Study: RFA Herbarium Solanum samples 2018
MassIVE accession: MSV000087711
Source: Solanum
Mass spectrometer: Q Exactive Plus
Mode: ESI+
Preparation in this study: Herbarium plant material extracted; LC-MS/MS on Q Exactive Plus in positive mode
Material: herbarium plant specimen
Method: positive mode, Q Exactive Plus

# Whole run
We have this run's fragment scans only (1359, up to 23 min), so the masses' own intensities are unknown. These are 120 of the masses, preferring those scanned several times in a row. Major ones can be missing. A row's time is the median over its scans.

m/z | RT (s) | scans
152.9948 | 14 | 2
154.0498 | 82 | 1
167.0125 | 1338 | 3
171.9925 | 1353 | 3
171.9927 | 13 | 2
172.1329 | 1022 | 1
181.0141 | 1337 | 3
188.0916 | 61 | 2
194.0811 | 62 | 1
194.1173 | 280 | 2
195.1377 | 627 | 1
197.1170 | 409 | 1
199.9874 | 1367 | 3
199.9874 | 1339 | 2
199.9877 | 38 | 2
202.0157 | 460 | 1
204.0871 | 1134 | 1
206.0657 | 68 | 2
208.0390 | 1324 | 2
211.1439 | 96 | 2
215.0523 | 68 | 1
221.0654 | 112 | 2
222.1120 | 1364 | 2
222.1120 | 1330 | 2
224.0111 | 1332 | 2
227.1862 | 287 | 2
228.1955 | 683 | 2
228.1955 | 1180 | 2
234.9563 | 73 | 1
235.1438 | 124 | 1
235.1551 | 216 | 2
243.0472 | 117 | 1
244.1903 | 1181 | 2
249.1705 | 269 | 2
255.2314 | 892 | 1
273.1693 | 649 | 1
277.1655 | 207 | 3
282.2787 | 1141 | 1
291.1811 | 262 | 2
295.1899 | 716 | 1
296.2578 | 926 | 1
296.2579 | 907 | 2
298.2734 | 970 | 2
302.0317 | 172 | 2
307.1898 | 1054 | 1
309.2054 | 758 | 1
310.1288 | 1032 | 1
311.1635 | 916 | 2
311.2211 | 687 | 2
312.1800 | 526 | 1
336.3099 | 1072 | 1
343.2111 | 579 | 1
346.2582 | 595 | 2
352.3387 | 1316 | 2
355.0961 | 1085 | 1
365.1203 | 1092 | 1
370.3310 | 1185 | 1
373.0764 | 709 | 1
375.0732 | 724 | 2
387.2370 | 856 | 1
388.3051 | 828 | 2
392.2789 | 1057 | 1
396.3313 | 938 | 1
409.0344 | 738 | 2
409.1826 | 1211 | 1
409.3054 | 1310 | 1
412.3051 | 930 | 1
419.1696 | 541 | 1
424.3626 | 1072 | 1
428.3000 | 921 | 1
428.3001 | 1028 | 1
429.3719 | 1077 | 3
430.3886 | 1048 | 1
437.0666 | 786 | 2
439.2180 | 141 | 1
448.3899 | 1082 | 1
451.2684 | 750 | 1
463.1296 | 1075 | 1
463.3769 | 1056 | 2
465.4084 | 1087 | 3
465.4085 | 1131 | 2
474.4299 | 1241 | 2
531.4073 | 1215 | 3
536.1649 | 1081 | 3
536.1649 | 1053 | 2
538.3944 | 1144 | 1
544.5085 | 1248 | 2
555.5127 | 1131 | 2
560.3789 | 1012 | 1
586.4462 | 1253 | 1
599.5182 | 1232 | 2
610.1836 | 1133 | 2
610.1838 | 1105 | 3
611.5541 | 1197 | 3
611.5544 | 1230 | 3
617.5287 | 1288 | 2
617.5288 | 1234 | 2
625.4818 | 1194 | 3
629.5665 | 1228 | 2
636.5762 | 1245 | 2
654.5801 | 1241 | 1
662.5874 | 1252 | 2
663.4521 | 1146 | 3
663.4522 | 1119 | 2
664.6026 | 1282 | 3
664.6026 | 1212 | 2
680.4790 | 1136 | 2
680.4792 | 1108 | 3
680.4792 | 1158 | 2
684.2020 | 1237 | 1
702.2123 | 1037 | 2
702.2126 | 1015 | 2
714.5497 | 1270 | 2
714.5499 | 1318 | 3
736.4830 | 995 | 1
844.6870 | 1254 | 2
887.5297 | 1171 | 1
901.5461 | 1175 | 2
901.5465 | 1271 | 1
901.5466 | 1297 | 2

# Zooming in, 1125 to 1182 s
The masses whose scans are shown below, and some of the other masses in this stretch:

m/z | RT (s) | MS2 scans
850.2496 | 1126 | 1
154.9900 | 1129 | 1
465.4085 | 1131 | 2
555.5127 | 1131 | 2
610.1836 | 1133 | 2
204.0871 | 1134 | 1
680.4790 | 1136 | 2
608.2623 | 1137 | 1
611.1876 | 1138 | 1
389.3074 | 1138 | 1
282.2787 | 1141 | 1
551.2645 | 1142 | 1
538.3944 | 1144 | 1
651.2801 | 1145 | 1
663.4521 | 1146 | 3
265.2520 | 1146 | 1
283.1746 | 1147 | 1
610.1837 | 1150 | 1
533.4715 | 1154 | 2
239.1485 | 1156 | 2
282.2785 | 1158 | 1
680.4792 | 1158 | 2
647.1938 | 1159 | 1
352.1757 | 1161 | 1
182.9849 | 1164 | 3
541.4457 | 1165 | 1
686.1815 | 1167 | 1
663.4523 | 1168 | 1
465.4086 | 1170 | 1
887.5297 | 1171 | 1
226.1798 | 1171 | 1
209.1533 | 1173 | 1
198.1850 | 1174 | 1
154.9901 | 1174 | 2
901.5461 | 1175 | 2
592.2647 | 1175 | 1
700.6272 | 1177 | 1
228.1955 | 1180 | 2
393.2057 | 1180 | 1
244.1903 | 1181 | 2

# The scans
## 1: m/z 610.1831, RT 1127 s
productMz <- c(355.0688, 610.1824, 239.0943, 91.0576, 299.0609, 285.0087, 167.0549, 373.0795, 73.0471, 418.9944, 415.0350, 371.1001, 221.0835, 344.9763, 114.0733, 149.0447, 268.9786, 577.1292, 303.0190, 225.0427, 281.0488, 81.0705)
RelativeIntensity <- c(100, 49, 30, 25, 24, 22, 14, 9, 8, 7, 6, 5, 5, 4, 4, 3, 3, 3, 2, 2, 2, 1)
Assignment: Reads as siloxane background ion. Estimated probability 0.95.

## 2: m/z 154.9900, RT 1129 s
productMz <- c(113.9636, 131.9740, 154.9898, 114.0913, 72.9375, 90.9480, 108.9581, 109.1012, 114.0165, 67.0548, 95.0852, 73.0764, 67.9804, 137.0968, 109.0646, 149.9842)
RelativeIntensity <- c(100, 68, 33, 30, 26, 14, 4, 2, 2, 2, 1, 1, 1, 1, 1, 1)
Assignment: Reads as inorganic or metal-containing ion. Estimated probability 0.80.

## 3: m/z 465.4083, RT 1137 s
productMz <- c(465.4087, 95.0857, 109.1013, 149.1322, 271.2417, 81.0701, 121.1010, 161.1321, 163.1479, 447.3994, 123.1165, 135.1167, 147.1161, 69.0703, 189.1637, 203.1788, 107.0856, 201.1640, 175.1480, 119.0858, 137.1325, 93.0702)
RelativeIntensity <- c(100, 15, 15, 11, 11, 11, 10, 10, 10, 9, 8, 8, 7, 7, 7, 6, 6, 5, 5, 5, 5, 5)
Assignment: Ion formula probably C33H53O+. Another ion of the same compound would help confirm this. Estimated probability 0.85.
Annotated peaks:
  465.4087 = C33H53O+ (precursor)
  447.3994 = C33H51+
  271.2417 = C20H31+
  203.1788 = C15H23+
  201.1640 = C15H21+
  189.1637 = C14H21+
  175.1480 = C13H19+
  163.1479 = C12H19+
  161.1321 = C12H17+
  149.1322 = C11H17+
  147.1161 = C11H15+
  137.1325 = C10H17+
  135.1167 = C10H15+
  123.1165 = C9H15+
  121.1010 = C9H13+
  119.0858 = C9H11+
  109.1013 = C8H13+
  107.0856 = C8H11+
  95.0857 = C7H11+
  93.0702 = C7H9+
  81.0701 = C6H9+
  69.0703 = C5H9+

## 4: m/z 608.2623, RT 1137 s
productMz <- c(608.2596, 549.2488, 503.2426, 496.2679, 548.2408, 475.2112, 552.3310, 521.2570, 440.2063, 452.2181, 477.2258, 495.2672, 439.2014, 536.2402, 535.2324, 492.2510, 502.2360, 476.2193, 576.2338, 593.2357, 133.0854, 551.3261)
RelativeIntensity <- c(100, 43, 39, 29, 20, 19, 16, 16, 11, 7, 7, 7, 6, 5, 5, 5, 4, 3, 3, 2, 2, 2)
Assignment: Mass differences fit C2H4O2 to 548.2408. Small ions: 133.0854 C6H13O3+. No formula scored well. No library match.

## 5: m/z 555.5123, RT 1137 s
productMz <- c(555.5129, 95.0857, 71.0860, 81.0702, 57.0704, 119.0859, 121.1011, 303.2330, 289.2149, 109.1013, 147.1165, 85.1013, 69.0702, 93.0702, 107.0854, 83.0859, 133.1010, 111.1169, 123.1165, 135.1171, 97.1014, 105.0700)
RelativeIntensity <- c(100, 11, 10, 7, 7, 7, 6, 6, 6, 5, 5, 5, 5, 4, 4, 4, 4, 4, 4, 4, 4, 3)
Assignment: Small ions: 147.1165 C11H15+, 135.1171 C10H15+, 133.1010 C10H13+, 123.1165 C9H15+, 121.1011 C9H13+, 111.1169 C8H15+, 109.1013 C8H13+, 107.0854 C8H11+, 105.0700 C8H9+, 97.1014 C7H13+, 95.0857 C7H11+, 93.0702 C7H9+, 85.1013 C6H13+, 83.0859 C6H11+, 81.0702 C6H9+, 69.0702 C5H9+. No formula scored well. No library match.

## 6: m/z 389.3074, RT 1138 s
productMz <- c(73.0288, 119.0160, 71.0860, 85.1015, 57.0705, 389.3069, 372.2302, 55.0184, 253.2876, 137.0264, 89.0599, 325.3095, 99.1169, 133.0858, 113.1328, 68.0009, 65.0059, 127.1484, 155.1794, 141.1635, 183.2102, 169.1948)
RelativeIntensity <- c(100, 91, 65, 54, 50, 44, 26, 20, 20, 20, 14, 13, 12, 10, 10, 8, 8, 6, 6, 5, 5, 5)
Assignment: Small ions: 169.1948 C12H25+, 155.1794 C11H23+, 141.1635 C10H21+, 133.0858 C6H13O3+, 127.1484 C9H19+, 113.1328 C8H17+, 99.1169 C7H15+, 89.0599 C4H9O2+, 85.1015 C6H13+. No formula scored well. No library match.

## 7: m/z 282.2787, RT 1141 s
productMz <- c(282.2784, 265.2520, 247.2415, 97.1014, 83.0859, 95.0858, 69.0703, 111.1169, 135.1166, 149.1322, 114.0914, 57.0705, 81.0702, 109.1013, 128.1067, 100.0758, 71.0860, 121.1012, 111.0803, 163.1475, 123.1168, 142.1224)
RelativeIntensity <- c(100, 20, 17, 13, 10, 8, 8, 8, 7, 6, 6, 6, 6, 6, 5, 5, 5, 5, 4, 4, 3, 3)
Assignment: Tentatively the lipid FA 18:1 amide (C18H35NO, [M+H]+). Estimated probability 0.51.
Annotated peaks:
  282.2784 = C18H36NO+ (precursor)
  265.2520 = C18H33O+
  247.2415 = C18H31+
  149.1322 = C11H17+
  142.1224 = C8H16NO+
  135.1166 = C10H15+
  128.1067 = C7H14NO+
  123.1168 = C9H15+
  121.1012 = C9H13+
  114.0914 = C6H12NO+
  111.1169 = C8H15+
  111.0803 = C7H11O+
  109.1013 = C8H13+
  100.0758 = C5H10NO+
  97.1014 = C7H13+
  95.0858 = C7H11+
  83.0859 = C6H11+
  81.0702 = C6H9+
  71.0860 = C5H11+
  69.0703 = C5H9+
  57.0705 = C4H9+

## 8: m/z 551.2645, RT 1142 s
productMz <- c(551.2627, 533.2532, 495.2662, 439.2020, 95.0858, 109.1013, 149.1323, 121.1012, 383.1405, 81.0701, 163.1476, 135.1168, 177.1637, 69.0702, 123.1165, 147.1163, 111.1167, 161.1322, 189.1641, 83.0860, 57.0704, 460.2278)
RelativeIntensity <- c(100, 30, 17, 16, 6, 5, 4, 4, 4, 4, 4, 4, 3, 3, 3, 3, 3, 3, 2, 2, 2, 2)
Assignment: Ion formula probably C33H35N4O4+. Estimated probability 0.70. Likely class: Tetrapyrroles and derivatives.
Candidates for C33H34N4O4 [M+H]+, with the chance of each:
  C=Cc1c(C)c2cc3nc(c(C)c4[nH]c(cc5nc(cc1[nH]2)C(C)=C5CC)c(C)c4C(=O)O)C(CCC(=O)O)=C3C 0.16
  none of these 0.84
Annotated peaks:
  551.2627 = C33H35N4O4+ (precursor)
  533.2532 = C33H33N4O3+
  460.2278 = C32H30NO2+
  439.2020 = C28H27N2O3+
  189.1641 = C14H21+
  177.1637 = C13H21+
  163.1476 = C12H19+
  161.1322 = C12H17+
  149.1323 = C11H17+
  147.1163 = C11H15+
  135.1168 = C10H15+
  123.1165 = C9H15+
  121.1012 = C9H13+
  111.1167 = C8H15+
  109.1013 = C8H13+
  95.0858 = C7H11+
  83.0860 = C6H11+
  81.0701 = C6H9+
  69.0702 = C5H9+
  57.0704 = C4H9+

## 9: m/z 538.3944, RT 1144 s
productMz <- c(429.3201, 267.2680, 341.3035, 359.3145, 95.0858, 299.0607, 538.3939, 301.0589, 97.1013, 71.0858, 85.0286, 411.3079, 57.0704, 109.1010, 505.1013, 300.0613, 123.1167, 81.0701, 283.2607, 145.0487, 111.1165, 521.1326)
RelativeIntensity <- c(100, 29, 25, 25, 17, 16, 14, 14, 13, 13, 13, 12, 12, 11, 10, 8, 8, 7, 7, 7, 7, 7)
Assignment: Likely the lipid MGMG 18:0 (C27H52O9, [M+NH4]+). Estimated probability 0.79.
Annotated peaks:
  538.3939 = C27H56NO9+ (precursor)
  429.3201 = C24H45O6+
  359.3145 = C21H43O4+
  267.2680 = C18H35O+
  145.0487 = C6H9O4+
  123.1167 = C9H15+
  111.1165 = C8H15+
  109.1010 = C8H13+
  97.1013 = C7H13+
  95.0858 = C7H11+
  85.0286 = C4H5O2+
  81.0701 = C6H9+
  71.0858 = C5H11+
  57.0704 = C4H9+

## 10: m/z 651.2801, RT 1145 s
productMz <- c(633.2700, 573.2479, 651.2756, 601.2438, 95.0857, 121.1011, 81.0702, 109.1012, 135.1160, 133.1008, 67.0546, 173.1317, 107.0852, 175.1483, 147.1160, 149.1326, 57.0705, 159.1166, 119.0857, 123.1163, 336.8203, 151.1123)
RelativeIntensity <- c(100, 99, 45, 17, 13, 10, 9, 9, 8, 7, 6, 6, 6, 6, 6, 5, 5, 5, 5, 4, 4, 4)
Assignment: C37H39N4O7+; most likely C37H38N4O7 as [M+H]+. No structure assigned. Estimated probability 0.92. Likely class: Tetrapyrroles and derivatives.
Annotated peaks:
  651.2756 = C37H39N4O7+ (precursor)
  633.2700 = C37H37N4O6+
  601.2438 = C36H33N4O5+
  573.2479 = C35H33N4O4+
  175.1483 = C13H19+
  173.1317 = C13H17+
  159.1166 = C12H15+
  149.1326 = C11H17+
  147.1160 = C11H15+
  135.1160 = C10H15+
  133.1008 = C10H13+
  123.1163 = C9H15+
  121.1011 = C9H13+
  119.0857 = C9H11+
  109.1012 = C8H13+
  107.0852 = C8H11+
  95.0857 = C7H11+
  81.0702 = C6H9+
  67.0546 = C5H7+
  57.0705 = C4H9+

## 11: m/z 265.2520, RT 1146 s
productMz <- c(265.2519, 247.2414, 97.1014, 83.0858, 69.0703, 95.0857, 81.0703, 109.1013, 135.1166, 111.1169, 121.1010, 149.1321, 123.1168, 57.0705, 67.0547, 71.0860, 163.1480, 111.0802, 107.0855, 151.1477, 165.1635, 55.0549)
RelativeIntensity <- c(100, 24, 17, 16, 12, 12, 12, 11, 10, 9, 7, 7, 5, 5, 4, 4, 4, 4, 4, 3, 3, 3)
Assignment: Elutes with scan 7, and together they fit one molecule, C18H35NO, as [M+H]+ there and [M+H-NH3]+ here. That would make the ion C18H33O+.
Annotated peaks:
  265.2519 = C18H33O+ (precursor)
  247.2414 = C18H31+
  165.1635 = C12H21+
  163.1480 = C12H19+
  151.1477 = C11H19+
  149.1321 = C11H17+
  135.1166 = C10H15+
  123.1168 = C9H15+
  121.1010 = C9H13+
  111.1169 = C8H15+
  111.0802 = C7H11O+
  109.1013 = C8H13+
  107.0855 = C8H11+
  97.1014 = C7H13+
  95.0857 = C7H11+
  83.0858 = C6H11+
  81.0703 = C6H9+
  71.0860 = C5H11+
  69.0703 = C5H9+
  67.0547 = C5H7+
  57.0705 = C4H9+
  55.0549 = C4H7+

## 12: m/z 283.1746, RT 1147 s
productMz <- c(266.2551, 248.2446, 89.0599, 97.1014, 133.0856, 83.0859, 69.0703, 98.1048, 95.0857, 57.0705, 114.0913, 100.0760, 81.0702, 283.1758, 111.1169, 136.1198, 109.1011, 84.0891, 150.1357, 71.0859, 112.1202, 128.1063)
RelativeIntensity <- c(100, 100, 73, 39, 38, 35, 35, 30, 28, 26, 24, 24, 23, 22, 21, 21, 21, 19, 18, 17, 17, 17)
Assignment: Composition C12H27O7+; not identified further. A better scan would help confirm this.

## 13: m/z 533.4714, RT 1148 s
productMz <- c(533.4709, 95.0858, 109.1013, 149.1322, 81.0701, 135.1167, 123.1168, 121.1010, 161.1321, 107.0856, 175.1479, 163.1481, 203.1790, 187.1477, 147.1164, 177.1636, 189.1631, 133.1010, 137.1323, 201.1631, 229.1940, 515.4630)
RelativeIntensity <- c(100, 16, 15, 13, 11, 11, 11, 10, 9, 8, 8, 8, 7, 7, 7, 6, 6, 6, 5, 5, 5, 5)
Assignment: Formula only (level 4): ion C38H61O+; adduct uncertain.
Annotated peaks:
  533.4709 = C38H61O+ (precursor)
  229.1940 = C17H25+
  203.1790 = C15H23+
  201.1631 = C15H21+
  189.1631 = C14H21+
  187.1477 = C14H19+
  177.1636 = C13H21+
  175.1479 = C13H19+
  163.1481 = C12H19+
  161.1321 = C12H17+
  149.1322 = C11H17+
  147.1164 = C11H15+
  137.1323 = C10H17+
  135.1167 = C10H15+
  133.1010 = C10H13+
  123.1168 = C9H15+
  121.1010 = C9H13+
  109.1013 = C8H13+
  107.0856 = C8H11+
  95.0858 = C7H11+
  81.0701 = C6H9+

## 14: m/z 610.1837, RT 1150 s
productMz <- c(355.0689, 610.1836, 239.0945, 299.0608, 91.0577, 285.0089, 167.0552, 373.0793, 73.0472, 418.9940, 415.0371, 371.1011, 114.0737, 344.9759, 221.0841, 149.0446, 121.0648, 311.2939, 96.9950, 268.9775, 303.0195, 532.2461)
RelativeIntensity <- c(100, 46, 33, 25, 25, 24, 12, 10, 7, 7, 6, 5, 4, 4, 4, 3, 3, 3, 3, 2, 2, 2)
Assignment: Reads as siloxane background ion. Estimated probability 0.95.

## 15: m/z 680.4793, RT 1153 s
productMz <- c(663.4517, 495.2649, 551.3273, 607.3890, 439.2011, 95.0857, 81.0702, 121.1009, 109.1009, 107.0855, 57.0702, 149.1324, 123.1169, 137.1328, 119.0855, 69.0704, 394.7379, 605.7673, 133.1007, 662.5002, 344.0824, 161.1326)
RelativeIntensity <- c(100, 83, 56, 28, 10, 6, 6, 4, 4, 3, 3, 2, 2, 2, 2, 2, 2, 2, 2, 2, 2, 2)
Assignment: Likely Tris(2,4-di-tert-butylphenyl)phosphate, CC(C)(C)c1ccc(OP(=O)(Oc2ccc(C(C)(C)C)cc2C(C)(C)C)Oc2ccc(C(C)(C)C)cc2C(C)(C)C)c(C(C)(C)C)c1 (C42H63O4P, [M+NH4]+). Estimated probability 0.71. Likely class: Organic phosphoric acids and derivatives.
Candidates for C42H63O4P [M+NH4]+, with the chance of each:
  Tris(2,4-di-tert-butylphenyl)phosphate, CC(C)(C)c1ccc(OP(=O)(Oc2ccc(C(C)(C)C)cc2C(C)(C)C)Oc2ccc(C(C)(C)C)cc2C(C)(C)C)c(C(C)(C)C)c1 0.71
  tris(3,5-ditert-butylphenyl) phosphate, CC(C)(C)c1cc(OP(=O)(Oc2cc(C(C)(C)C)cc(C(C)(C)C)c2)Oc2cc(C(C)(C)C)cc(C(C)(C)C)c2)cc(C(C)(C)C)c1 0.04
  none of these 0.25
Annotated peaks:
  663.4517 = C42H64O4P+
  607.3890 = C38H56O4P+
  551.3273 = C34H48O4P+
  495.2649 = C30H40O4P+
  95.0857 = C7H11+
  81.0702 = C6H9+

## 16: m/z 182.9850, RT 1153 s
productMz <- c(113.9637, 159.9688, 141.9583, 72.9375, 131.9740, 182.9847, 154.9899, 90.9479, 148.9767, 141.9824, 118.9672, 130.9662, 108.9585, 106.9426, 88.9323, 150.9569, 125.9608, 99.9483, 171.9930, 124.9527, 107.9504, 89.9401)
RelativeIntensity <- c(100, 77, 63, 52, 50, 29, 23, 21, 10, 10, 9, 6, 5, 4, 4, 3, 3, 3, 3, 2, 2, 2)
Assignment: Reads as inorganic or metal-containing ion. Estimated probability 0.80.

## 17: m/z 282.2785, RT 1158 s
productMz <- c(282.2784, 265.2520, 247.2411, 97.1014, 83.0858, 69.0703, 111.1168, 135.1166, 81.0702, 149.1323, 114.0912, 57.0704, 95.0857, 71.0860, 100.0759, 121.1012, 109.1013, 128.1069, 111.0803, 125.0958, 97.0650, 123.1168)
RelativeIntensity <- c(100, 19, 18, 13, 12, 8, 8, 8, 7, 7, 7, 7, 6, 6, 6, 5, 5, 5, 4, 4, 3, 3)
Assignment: Tentatively the lipid FA 18:1 amide (C18H35NO, [M+H]+). Estimated probability 0.51.
Annotated peaks:
  282.2784 = C18H36NO+ (precursor)
  265.2520 = C18H33O+
  247.2411 = C18H31+
  149.1323 = C11H17+
  135.1166 = C10H15+
  128.1069 = C7H14NO+
  125.0958 = C8H13O+
  123.1168 = C9H15+
  121.1012 = C9H13+
  114.0912 = C6H12NO+
  111.1168 = C8H15+
  111.0803 = C7H11O+
  109.1013 = C8H13+
  100.0759 = C5H10NO+
  97.1014 = C7H13+
  97.0650 = C6H9O+
  95.0857 = C7H11+
  83.0858 = C6H11+
  81.0702 = C6H9+
  71.0860 = C5H11+
  69.0703 = C5H9+
  57.0704 = C4H9+

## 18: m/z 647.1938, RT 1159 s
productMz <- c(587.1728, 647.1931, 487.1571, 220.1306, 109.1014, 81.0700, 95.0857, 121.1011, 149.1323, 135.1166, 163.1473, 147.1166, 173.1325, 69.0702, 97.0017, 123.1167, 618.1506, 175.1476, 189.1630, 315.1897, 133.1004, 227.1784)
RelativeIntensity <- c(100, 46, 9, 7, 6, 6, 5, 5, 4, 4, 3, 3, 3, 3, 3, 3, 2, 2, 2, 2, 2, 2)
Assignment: Ion formula probably C29H36NaO15+. Estimated probability 0.70.
Annotated peaks:
  647.1931 = C29H36NaO15+ (precursor)
  587.1728 = C27H32NaO13+
  487.1571 = C23H28NaO10+
  121.1011 = C9H13+
  109.1014 = C8H13+
  95.0857 = C7H11+
  81.0700 = C6H9+

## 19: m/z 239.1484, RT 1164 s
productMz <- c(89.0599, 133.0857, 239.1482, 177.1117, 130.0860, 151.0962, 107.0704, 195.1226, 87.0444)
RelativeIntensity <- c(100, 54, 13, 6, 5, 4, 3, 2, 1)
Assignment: Likely pentaethylene glycol, OCCOCCOCCOCCOCCO (C10H22O6, [M+H]+). Estimated probability 0.90. Likely class: Organooxygen compounds.
Candidates for C10H22O6 [M+H]+, with the chance of each:
  pentaethylene glycol, OCCOCCOCCOCCOCCO 0.90
  none of these 0.10
Annotated peaks:
  239.1482 = C10H23O6+ (precursor)
  177.1117 = C8H17O4+
  151.0962 = C6H15O4+
  133.0857 = C6H13O3+
  89.0599 = C4H9O2+

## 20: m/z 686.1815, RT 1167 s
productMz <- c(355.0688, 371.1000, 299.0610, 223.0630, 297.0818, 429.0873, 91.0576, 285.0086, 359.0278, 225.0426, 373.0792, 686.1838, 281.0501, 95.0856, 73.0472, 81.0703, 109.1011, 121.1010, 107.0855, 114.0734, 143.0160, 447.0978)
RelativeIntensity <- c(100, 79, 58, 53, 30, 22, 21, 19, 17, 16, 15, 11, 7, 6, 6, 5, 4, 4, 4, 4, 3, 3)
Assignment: Reads as siloxane background ion. Estimated probability 0.95.

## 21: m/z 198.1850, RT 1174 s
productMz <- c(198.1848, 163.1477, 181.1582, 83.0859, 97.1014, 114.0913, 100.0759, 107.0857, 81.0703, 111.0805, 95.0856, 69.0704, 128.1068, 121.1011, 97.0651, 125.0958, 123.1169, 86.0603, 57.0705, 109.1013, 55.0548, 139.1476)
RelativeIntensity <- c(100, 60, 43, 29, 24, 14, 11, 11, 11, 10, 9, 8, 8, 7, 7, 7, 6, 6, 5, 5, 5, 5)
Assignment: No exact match. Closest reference: 12-Hydroxy lauric acid, O=C(O)CCCCCCCCCCCO ([M+H-H2O]+ 199.1693), shifted by -0.9840 (+HN -O). Ion formula C12H24NO+. Most simply O replaced by NH (such as acid to amide), position undetermined.
Annotated peaks:
  198.1848 = C12H24NO+ (precursor)
  181.1582 = C12H21O+
  163.1477 = C12H19+
  139.1476 = C10H19+
  128.1068 = C7H14NO+
  125.0958 = C8H13O+
  123.1169 = C9H15+
  121.1011 = C9H13+
  114.0913 = C6H12NO+
  111.0805 = C7H11O+
  109.1013 = C8H13+
  107.0857 = C8H11+
  100.0759 = C5H10NO+
  97.1014 = C7H13+
  97.0651 = C6H9O+
  95.0856 = C7H11+
  83.0859 = C6H11+
  81.0703 = C6H9+
  69.0704 = C5H9+
  57.0705 = C4H9+
  55.0548 = C4H7+

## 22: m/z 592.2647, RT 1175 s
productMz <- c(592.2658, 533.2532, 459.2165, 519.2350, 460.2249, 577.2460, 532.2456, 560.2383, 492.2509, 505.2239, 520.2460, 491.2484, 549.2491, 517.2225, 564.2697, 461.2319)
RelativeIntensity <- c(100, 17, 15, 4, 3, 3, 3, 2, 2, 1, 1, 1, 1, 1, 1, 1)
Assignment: Mass differences fit CH4O to 560.2383. Candidate ion formulas, none certain: C32H38N3O8+, score 0.38. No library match.

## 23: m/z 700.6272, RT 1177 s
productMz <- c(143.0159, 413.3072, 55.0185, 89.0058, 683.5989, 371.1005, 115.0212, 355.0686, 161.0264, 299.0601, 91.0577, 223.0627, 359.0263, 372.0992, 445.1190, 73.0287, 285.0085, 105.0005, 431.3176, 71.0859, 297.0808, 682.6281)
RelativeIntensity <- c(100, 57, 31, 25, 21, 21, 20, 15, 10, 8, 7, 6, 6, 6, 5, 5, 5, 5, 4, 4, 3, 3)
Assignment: Ion formula probably C42H86NO4S+. Estimated probability 0.57.
Annotated peaks:
  683.5989 = C42H83O4S+
  431.3176 = C24H47O4S+
  161.0264 = C6H9O3S+
  143.0159 = C6H7O2S+
  115.0212 = C5H7OS+
  105.0005 = C3H5O2S+
  91.0577 = C4H11S+
  89.0058 = C3H5OS+
  73.0287 = C3H5O2+
  71.0859 = C5H11+
  55.0185 = C3H3O+

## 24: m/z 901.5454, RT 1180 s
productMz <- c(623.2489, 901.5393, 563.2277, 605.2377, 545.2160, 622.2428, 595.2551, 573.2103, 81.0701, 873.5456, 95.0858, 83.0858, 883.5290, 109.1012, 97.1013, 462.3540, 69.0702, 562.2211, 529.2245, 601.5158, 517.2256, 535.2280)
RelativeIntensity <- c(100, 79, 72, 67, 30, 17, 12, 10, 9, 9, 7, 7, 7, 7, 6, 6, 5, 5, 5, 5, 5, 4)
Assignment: Small ions: 109.1012 C8H13+, 97.1013 C7H13+, 95.0858 C7H11+, 83.0858 C6H11+, 81.0701 C6H9+, 69.0702 C5H9+. No formula scored well. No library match.

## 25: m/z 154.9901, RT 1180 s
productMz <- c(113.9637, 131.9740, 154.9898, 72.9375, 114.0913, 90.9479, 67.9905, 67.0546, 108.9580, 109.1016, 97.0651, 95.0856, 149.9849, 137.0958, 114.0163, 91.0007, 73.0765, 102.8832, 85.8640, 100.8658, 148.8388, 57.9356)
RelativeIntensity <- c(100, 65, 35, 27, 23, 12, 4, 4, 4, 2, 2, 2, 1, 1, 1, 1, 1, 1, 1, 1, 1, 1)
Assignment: Reads as inorganic or metal-containing ion. Estimated probability 0.80.

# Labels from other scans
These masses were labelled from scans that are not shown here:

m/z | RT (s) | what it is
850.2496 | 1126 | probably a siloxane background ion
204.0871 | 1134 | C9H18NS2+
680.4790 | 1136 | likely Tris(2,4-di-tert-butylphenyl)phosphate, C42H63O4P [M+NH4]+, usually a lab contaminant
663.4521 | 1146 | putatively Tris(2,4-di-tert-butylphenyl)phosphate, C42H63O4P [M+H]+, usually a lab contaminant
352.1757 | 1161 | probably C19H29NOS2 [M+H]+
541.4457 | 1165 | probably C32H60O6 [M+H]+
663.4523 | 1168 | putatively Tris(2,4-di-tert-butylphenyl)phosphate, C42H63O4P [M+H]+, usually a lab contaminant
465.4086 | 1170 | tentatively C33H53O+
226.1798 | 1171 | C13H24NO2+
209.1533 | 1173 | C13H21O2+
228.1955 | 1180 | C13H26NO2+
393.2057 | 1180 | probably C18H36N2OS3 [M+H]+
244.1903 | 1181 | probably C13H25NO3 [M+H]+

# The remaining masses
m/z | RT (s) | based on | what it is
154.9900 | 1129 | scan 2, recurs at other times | probably an inorganic or metal-containing ion (perhaps background, or a peak's tail)
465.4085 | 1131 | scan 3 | tentatively C33H53O+
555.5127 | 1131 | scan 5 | unassigned
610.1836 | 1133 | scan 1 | probably a siloxane background ion
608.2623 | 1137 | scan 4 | unassigned
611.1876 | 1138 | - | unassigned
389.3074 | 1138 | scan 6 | unassigned
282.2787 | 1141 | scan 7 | tentatively FA 18:1 amide, C18H35NO [M+H]+, usually a lab contaminant
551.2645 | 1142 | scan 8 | tentatively C33H35N4O4+
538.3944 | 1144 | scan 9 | likely MGMG 18:0, C27H52O9 [M+NH4]+
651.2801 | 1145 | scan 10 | probably C37H38N4O7 [M+H]+
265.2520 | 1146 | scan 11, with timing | probably [M+H-NH3]+ of the molecule that gives 282.2787 (tentatively FA 18:1 amide), usually a lab contaminant
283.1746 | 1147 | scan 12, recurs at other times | probably C12H27O7+ (perhaps background, or a peak's tail)
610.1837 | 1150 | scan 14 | probably a siloxane background ion
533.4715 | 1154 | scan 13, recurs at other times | C38H61O+ (perhaps background, or a peak's tail)
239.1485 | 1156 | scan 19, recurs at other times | likely pentaethylene glycol, C10H22O6 [M+H]+, usually a lab contaminant (perhaps background, or a peak's tail)
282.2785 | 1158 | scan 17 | tentatively FA 18:1 amide, C18H35NO [M+H]+, usually a lab contaminant
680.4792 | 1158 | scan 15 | likely Tris(2,4-di-tert-butylphenyl)phosphate, C42H63O4P [M+NH4]+, usually a lab contaminant
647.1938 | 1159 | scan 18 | tentatively C29H36NaO15+
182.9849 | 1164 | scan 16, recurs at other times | probably an inorganic or metal-containing ion (perhaps background, or a peak's tail)
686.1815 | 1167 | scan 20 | probably a siloxane background ion
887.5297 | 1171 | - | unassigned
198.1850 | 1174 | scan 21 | C12H24NO+
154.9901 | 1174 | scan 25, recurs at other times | probably an inorganic or metal-containing ion (perhaps background, or a peak's tail)
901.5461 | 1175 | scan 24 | unassigned
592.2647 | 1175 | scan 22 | unassigned
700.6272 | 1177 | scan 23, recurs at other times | tentatively C42H86NO4S+ (perhaps background, or a peak's tail)

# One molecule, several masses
- At 1141 s, 2 masses probably come from one molecule, tentatively FA 18:1 amide (C18H35NO), usually a lab contaminant: 282.2787 [M+H]+ and 265.2520 [M+H-NH3]+.